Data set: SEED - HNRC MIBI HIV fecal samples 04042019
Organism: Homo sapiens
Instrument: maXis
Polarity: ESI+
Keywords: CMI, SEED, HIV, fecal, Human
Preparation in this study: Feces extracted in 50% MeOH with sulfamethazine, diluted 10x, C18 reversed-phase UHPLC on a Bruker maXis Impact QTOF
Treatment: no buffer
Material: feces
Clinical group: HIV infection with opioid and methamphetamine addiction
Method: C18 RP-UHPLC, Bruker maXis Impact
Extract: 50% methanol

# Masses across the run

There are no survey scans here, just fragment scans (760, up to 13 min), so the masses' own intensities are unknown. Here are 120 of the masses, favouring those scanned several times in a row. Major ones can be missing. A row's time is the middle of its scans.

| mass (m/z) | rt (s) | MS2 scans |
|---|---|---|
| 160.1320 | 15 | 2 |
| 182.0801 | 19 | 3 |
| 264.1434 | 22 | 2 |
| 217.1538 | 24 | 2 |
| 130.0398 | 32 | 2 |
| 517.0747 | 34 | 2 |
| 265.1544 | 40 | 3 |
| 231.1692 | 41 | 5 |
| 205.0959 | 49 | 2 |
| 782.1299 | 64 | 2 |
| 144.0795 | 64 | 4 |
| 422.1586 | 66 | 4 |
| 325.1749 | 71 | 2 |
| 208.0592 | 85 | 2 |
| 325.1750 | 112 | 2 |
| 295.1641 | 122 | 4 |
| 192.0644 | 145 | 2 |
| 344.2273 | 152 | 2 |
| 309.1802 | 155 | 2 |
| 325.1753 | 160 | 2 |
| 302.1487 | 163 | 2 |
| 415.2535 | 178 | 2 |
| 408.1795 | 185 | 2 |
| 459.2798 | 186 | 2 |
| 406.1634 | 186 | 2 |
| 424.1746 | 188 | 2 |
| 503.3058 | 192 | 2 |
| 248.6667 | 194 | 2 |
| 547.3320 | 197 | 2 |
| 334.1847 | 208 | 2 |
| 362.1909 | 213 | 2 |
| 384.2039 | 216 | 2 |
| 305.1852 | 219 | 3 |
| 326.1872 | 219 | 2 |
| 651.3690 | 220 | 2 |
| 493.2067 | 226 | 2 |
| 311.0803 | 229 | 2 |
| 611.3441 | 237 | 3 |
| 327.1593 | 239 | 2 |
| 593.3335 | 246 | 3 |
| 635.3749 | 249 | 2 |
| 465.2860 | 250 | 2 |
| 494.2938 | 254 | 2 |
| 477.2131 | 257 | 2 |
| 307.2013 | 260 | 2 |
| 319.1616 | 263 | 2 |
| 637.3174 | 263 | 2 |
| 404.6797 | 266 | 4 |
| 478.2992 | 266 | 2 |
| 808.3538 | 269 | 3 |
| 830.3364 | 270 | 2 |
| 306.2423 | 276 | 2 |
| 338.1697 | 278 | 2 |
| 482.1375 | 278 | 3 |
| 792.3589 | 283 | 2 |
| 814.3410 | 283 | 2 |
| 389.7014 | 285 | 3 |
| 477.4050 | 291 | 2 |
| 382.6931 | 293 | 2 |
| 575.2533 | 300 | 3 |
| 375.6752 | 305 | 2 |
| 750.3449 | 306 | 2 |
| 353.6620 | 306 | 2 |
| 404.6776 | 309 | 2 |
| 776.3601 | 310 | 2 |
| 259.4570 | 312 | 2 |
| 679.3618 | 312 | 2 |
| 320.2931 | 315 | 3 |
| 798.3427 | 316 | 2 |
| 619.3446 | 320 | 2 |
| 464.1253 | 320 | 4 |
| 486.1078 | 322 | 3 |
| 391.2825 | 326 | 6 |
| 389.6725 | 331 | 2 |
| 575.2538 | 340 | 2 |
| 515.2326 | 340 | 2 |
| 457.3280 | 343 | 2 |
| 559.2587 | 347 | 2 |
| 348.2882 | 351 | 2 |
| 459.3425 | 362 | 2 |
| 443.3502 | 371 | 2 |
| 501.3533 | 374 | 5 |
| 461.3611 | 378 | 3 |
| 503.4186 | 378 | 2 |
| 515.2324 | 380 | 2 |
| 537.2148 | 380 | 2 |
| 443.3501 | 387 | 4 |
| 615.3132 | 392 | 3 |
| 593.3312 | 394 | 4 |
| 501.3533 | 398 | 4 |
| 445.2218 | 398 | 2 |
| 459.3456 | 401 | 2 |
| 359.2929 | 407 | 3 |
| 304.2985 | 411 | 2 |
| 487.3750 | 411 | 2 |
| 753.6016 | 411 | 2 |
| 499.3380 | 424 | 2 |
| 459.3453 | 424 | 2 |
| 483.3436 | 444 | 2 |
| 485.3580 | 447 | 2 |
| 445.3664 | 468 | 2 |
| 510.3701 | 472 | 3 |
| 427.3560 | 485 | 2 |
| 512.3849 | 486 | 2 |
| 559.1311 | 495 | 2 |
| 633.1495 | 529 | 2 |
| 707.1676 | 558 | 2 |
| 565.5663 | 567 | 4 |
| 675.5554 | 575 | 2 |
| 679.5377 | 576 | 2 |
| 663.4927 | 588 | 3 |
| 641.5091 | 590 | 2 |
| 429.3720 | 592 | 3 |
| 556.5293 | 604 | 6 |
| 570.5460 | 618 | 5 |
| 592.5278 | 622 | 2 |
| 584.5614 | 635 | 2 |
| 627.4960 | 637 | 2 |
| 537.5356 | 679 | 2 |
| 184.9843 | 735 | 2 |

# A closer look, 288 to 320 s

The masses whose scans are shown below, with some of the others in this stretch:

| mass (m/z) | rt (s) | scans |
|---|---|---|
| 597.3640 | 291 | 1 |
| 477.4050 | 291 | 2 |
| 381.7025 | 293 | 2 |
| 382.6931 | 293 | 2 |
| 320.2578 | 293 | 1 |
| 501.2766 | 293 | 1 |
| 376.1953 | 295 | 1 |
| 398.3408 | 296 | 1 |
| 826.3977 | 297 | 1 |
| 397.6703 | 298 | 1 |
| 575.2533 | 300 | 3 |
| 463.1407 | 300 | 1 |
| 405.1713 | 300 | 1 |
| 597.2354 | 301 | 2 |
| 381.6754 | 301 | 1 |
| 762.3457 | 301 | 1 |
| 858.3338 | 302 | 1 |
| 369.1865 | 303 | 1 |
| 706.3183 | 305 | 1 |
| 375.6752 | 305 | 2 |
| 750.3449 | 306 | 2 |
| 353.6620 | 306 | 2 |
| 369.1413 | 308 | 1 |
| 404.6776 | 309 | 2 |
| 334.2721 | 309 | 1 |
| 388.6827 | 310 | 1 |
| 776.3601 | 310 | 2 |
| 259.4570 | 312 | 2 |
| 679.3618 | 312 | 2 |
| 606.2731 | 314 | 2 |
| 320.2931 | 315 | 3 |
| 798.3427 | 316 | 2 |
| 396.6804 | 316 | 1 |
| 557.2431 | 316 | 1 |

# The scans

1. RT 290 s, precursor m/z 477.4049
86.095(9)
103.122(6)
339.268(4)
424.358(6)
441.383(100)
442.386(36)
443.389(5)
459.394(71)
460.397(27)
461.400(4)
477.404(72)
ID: C29H53N2O3+; most likely C29H52N2O3 as [M+H]+. No structure assigned.

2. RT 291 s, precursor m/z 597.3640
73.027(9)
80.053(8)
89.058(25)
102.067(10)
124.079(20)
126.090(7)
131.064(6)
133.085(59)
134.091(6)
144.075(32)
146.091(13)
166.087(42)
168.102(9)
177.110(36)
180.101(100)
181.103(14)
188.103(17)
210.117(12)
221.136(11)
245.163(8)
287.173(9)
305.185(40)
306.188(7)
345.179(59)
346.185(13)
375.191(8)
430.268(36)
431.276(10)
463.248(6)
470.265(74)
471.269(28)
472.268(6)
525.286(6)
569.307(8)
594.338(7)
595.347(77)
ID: Likely Stercobilinogen, CCC1C(=O)NC(Cc2[nH]c(Cc3[nH]c(CC4NC(=O)C(C)C4CC)c(C)c3CCC(=O)O)c(CCC(=O)O)c2C)C1C (C33H48N4O6, [M+H]+). Class: Tetrapyrroles and derivatives.
Possible structures for C33H48N4O6 [M+H]+ (probability): 71% Stercobilinogen, CCC1C(=O)NC(Cc2[nH]c(Cc3[nH]c(CC4NC(=O)C(C)C4CC)c(C)c3CCC(=O)O)c(CCC(=O)O)c2C)C1C; 29% not listed
Peak formulas, by exact mass: m/z 73.027 C3H5O2+; m/z 126.090 C7H12NO+; m/z 144.075 C5H10N3O2+; m/z 146.091 C5H12N3O2+; m/z 180.101 C10H14NO2+; m/z 245.163 C15H21N2O+; m/z 287.173 C17H23N2O2+; m/z 375.191 C25H27O3+; m/z 463.248 C23H35N4O6+; m/z 470.265 C31H36NO3+

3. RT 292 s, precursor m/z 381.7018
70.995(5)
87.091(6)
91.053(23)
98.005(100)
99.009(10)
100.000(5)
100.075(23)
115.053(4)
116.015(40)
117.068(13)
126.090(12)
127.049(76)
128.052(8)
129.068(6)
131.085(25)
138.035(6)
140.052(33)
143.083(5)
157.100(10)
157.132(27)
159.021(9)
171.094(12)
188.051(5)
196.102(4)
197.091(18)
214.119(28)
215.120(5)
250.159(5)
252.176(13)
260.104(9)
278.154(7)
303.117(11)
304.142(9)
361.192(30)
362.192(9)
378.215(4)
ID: Small ions: 157.100 C12H13+, 131.085 C10H11+, 129.068 C10H9+, 91.053 C7H7+, 87.091 C4H11N2+. Possible markers: 91.053 (benzyl or tropylium).

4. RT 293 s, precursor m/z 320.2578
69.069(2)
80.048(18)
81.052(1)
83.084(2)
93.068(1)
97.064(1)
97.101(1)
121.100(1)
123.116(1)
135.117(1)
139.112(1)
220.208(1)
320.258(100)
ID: Tentatively 15-pyridin-1-ium-1-ylpentadecanoic acid, O=C(O)CCCCCCCCCCCCCC[n+]1ccccc1 or a related isomer (C20H34NO2, [M]+).
Peak formulas, by exact mass: m/z 69.069 C5H9+; m/z 80.048 C5H6N+; m/z 83.084 C6H11+; m/z 93.068 C7H9+; m/z 97.064 C6H9O+; m/z 97.101 C7H13+; m/z 320.258 C20H34NO2+ (precursor)

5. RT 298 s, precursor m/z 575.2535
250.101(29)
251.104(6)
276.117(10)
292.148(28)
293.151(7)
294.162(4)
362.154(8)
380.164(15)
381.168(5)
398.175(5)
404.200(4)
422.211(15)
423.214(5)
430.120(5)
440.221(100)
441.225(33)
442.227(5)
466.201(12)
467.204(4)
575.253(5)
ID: Level 3: C33H35FN2O6 | [M+H]+ | para-Hydroxyatorvastatin or isomer | CC(C)c1c(C(=O)Nc2ccc(O)cc2)c(-c2ccccc2)c(-c2ccc(F)cc2)n1CCC(O)CC(O)CC(=O)O The spectrum does not separate it from ortho-Hydroxyatorvastatin (CC(C)c1c(C(=O)Nc2ccccc2O)c(-c2ccccc2)c(-c2ccc(F)cc2)n1CCC(O)CC(O)CC(=O)O).
Peak formulas, by exact mass: m/z 250.101 C17H13FN+; m/z 276.117 C19H15FN+; m/z 292.148 C20H19FN+; m/z 294.162 C20H21FN+; m/z 575.253 C33H36FN2O6+ (precursor)

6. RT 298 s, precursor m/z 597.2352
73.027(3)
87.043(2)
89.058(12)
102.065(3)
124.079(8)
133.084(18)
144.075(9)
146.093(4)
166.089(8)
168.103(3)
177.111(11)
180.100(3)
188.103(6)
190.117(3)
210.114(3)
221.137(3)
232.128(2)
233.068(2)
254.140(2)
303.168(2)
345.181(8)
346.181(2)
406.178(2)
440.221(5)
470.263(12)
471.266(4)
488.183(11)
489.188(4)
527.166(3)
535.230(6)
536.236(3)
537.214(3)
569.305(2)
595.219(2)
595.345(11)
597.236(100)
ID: Comes out with scan 5, and together they fit one molecule, C33H35FN2O6, as [M+H]+ there and [M+Na]+ here. Likely para-Hydroxyatorvastatin, CC(C)c1c(C(=O)Nc2ccc(O)cc2)c(-c2ccccc2)c(-c2ccc(F)cc2)n1CCC(O)CC(O)CC(=O)O (C33H35FN2O6, [M+Na]+). Class: Pyrroles. This ion alone may not settle the call.
Peak formulas, by exact mass: m/z 73.027 C3H5O2+; m/z 87.043 C4H7O2+; m/z 146.093 C8H13NNa+; m/z 190.117 C10H17NNaO+; m/z 535.230 C32H33FN2NaO3+ loss of CH2O3; m/z 597.236 C33H35FN2NaO6+ (precursor)

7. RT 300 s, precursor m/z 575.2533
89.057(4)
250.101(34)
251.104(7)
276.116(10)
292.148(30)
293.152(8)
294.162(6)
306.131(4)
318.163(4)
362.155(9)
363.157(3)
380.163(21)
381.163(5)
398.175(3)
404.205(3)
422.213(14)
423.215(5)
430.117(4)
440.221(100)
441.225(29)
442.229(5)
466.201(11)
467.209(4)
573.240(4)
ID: Comes out with scan 6, and together they fit one molecule, C33H35FN2O6, as [M+Na]+ there and [M+H]+ here. [M+H]+ of C33H35FN2O6. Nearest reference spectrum para-Hydroxyatorvastatin, CC(C)c1c(C(=O)Nc2ccc(O)cc2)c(-c2ccccc2)c(-c2ccc(F)cc2)n1CCC(O)CC(O)CC(=O)O; the fit is partial, so an isomer is as likely. The spectrum does not separate it from ortho-Hydroxyatorvastatin (CC(C)c1c(C(=O)Nc2ccccc2O)c(-c2ccccc2)c(-c2ccc(F)cc2)n1CCC(O)CC(O)CC(=O)O).
Peak formulas, by exact mass: m/z 250.101 C17H13FN+; m/z 276.116 C19H15FN+; m/z 292.148 C20H19FN+; m/z 294.162 C20H21FN+; m/z 362.155 C19H24NO6+

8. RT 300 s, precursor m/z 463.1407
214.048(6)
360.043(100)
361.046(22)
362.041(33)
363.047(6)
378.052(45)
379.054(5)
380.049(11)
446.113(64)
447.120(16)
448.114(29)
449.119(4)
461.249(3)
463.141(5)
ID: Neutral losses: NH3 to 446.113. Ranked ion formulas (unconfirmed): C15H31N2O10S2+ 0.11; C22H24N4NaO4S+ 0.09.

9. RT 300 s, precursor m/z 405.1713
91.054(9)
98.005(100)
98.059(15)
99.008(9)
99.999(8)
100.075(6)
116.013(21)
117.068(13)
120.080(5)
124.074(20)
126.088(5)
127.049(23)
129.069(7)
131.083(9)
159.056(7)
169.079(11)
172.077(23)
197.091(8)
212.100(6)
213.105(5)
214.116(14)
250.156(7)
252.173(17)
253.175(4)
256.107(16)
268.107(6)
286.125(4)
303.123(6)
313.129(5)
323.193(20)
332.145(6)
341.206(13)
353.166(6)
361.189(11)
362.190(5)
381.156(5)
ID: Small ions: 129.069 C10H9+, 100.075 C5H10NO+, 91.054 C7H7+.

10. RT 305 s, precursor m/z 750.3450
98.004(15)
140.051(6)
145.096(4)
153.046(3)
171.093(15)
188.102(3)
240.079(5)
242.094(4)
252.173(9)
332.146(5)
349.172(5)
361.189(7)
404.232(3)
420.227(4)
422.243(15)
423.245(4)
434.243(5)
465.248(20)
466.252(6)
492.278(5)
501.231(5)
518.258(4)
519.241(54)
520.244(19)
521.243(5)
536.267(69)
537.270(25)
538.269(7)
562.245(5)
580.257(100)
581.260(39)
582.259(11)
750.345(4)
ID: C38H52N7O5S2+; most likely C38H51N7O5S2 as [M+H]+. No structure assigned.
Possible structures for C38H51N7O5S2 [M+H]+ (probability): 47% CC(C)c1nc(CN(C)C(=O)NC(CCNCCO)C(=O)NC(CCC(Cc2ccccc2)NC(=O)OCc2cncs2)Cc2ccccc2)cs1; 53% not listed
Peak formulas, by exact mass: m/z 98.004 C4H4NS+; m/z 140.051 C7H10NS+; m/z 145.096 C6H13N2O2+; m/z 171.093 C8H15N2S+; m/z 750.345 C38H52N7O5S2+ (precursor)

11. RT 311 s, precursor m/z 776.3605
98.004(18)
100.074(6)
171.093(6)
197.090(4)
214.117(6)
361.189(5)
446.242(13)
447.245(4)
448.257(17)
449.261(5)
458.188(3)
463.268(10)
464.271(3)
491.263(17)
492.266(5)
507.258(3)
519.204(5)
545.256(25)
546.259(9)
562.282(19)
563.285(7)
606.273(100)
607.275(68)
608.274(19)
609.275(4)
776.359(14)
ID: Cobicistat, CC(C)c1nc(CN(C)C(=O)NC(CCN2CCOCC2)C(=O)NC(CCC(Cc2ccccc2)NC(=O)OCc2cncs2)Cc2ccccc2)cs1; C40H53N7O5S2, [M+H]+. No standard was run. Class: Carboxylic acids and derivatives.
Possible structures for C40H53N7O5S2 [M+H]+ (probability): 93% Cobicistat, CC(C)c1nc(CN(C)C(=O)NC(CCN2CCOCC2)C(=O)NC(CCC(Cc2ccccc2)NC(=O)OCc2cncs2)Cc2ccccc2)cs1; 7% not listed
Peak formulas, by exact mass: m/z 98.004 C4H4NS+ (piece *Cc1cncs1); m/z 100.074 C5H10NO+ methylene-morpholinium; m/z 171.093 C8H15N2S+ (piece *N(C)Cc1csc(C(C)C)n1); m/z 214.117 C9H16N3O3+; m/z 776.359 C40H54N7O5S2+ (precursor)

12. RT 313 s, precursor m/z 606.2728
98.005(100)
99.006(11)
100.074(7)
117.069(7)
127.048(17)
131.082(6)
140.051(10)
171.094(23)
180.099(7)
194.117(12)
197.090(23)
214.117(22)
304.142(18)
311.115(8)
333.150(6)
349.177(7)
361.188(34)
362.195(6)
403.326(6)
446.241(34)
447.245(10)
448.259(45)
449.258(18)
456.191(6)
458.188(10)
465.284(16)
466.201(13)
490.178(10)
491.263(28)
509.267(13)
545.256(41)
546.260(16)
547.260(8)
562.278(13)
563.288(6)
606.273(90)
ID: Neutral losses: CO2 to 562.278. Small ions: 127.048 C5H7N2O2+, 117.069 C9H9+.

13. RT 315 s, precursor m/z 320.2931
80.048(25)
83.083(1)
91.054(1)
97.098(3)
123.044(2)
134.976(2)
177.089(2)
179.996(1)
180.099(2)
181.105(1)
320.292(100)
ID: Best ion formula, uncertain: C21H38NO+. Class: Pyridines and derivatives.
Peak formulas, by exact mass: m/z 80.048 C5H6N+; m/z 91.054 C7H7+; m/z 320.292 C21H38NO+ (precursor)

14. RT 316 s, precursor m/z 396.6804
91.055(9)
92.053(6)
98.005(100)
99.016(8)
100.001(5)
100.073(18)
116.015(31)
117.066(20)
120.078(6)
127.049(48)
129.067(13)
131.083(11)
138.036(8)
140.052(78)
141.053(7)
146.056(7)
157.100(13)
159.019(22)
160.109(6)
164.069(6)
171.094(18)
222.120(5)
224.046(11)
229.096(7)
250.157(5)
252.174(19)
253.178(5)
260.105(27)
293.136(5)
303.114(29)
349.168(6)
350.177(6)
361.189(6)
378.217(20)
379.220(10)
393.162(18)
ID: Small ions: 157.100 C12H13+, 100.001 C3H2NO3+, 91.055 C7H7+.

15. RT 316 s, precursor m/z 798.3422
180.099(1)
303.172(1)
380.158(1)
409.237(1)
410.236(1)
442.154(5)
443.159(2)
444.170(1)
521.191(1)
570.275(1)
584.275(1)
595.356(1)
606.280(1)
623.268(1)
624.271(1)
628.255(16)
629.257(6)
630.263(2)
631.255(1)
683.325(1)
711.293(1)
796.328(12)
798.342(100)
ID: Likely Cobicistat, CC(C)c1nc(CN(C)C(=O)NC(CCN2CCOCC2)C(=O)NC(CCC(Cc2ccccc2)NC(=O)OCc2cncs2)Cc2ccccc2)cs1 (C40H53N7O5S2, [M+Na]+). Class: Carboxylic acids and derivatives.
Possible structures for C40H53N7O5S2 [M+Na]+ (probability): 87% Cobicistat, CC(C)c1nc(CN(C)C(=O)NC(CCN2CCOCC2)C(=O)NC(CCC(Cc2ccccc2)NC(=O)OCc2cncs2)Cc2ccccc2)cs1; 13% not listed

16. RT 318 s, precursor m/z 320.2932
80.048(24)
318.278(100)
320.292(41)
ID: Best ion formula, uncertain: C21H38NO+. This scan alone may not settle the call.

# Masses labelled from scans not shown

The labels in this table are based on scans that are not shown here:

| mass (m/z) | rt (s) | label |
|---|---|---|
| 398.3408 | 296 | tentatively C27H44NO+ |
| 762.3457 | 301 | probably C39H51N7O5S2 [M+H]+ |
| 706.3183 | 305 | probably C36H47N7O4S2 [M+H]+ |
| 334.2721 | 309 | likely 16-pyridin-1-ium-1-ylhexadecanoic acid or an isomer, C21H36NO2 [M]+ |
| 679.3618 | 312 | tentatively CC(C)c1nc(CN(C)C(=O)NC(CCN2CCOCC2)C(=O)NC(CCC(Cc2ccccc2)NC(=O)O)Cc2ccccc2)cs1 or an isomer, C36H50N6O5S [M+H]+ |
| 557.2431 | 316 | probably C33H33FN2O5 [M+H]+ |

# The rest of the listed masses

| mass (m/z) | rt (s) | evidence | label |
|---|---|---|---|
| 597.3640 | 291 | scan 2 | likely Stercobilinogen, C33H48N4O6 [M+H]+ |
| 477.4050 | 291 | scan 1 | probably C29H52N2O3 [M+H]+ |
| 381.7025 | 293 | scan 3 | unknown |
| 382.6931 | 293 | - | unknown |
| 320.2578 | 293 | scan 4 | tentatively 15-pyridin-1-ium-1-ylpentadecanoic acid or an isomer, C20H34NO2 [M]+ |
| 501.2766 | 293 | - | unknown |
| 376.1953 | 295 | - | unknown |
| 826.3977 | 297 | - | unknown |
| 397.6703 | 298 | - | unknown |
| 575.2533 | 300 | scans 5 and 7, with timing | probably [M+H]+ of the molecule that gives 597.2354 (likely para-Hydroxyatorvastatin) |
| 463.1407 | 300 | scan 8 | unknown |
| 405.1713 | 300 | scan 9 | unknown |
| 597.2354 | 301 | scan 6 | likely para-Hydroxyatorvastatin, C33H35FN2O6 [M+Na]+ |
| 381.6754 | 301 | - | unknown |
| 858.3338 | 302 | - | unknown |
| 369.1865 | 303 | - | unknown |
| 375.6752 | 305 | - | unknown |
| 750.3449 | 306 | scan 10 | probably C38H51N7O5S2 [M+H]+ |
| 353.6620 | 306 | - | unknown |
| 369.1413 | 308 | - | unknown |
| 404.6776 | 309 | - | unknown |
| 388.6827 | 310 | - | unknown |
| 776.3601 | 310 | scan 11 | Cobicistat, C40H53N7O5S2 [M+H]+ |
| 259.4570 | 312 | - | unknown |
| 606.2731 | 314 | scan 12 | unknown |
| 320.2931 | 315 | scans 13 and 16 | tentatively C21H38NO+ |
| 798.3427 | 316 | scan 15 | likely Cobicistat, C40H53N7O5S2 [M+Na]+ |
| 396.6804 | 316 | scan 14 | unknown |

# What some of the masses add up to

- At 301 s, 2 masses probably come from one molecule, likely para-Hydroxyatorvastatin (C33H35FN2O6): 597.2354 [M+Na]+ and 575.2533 [M+H]+.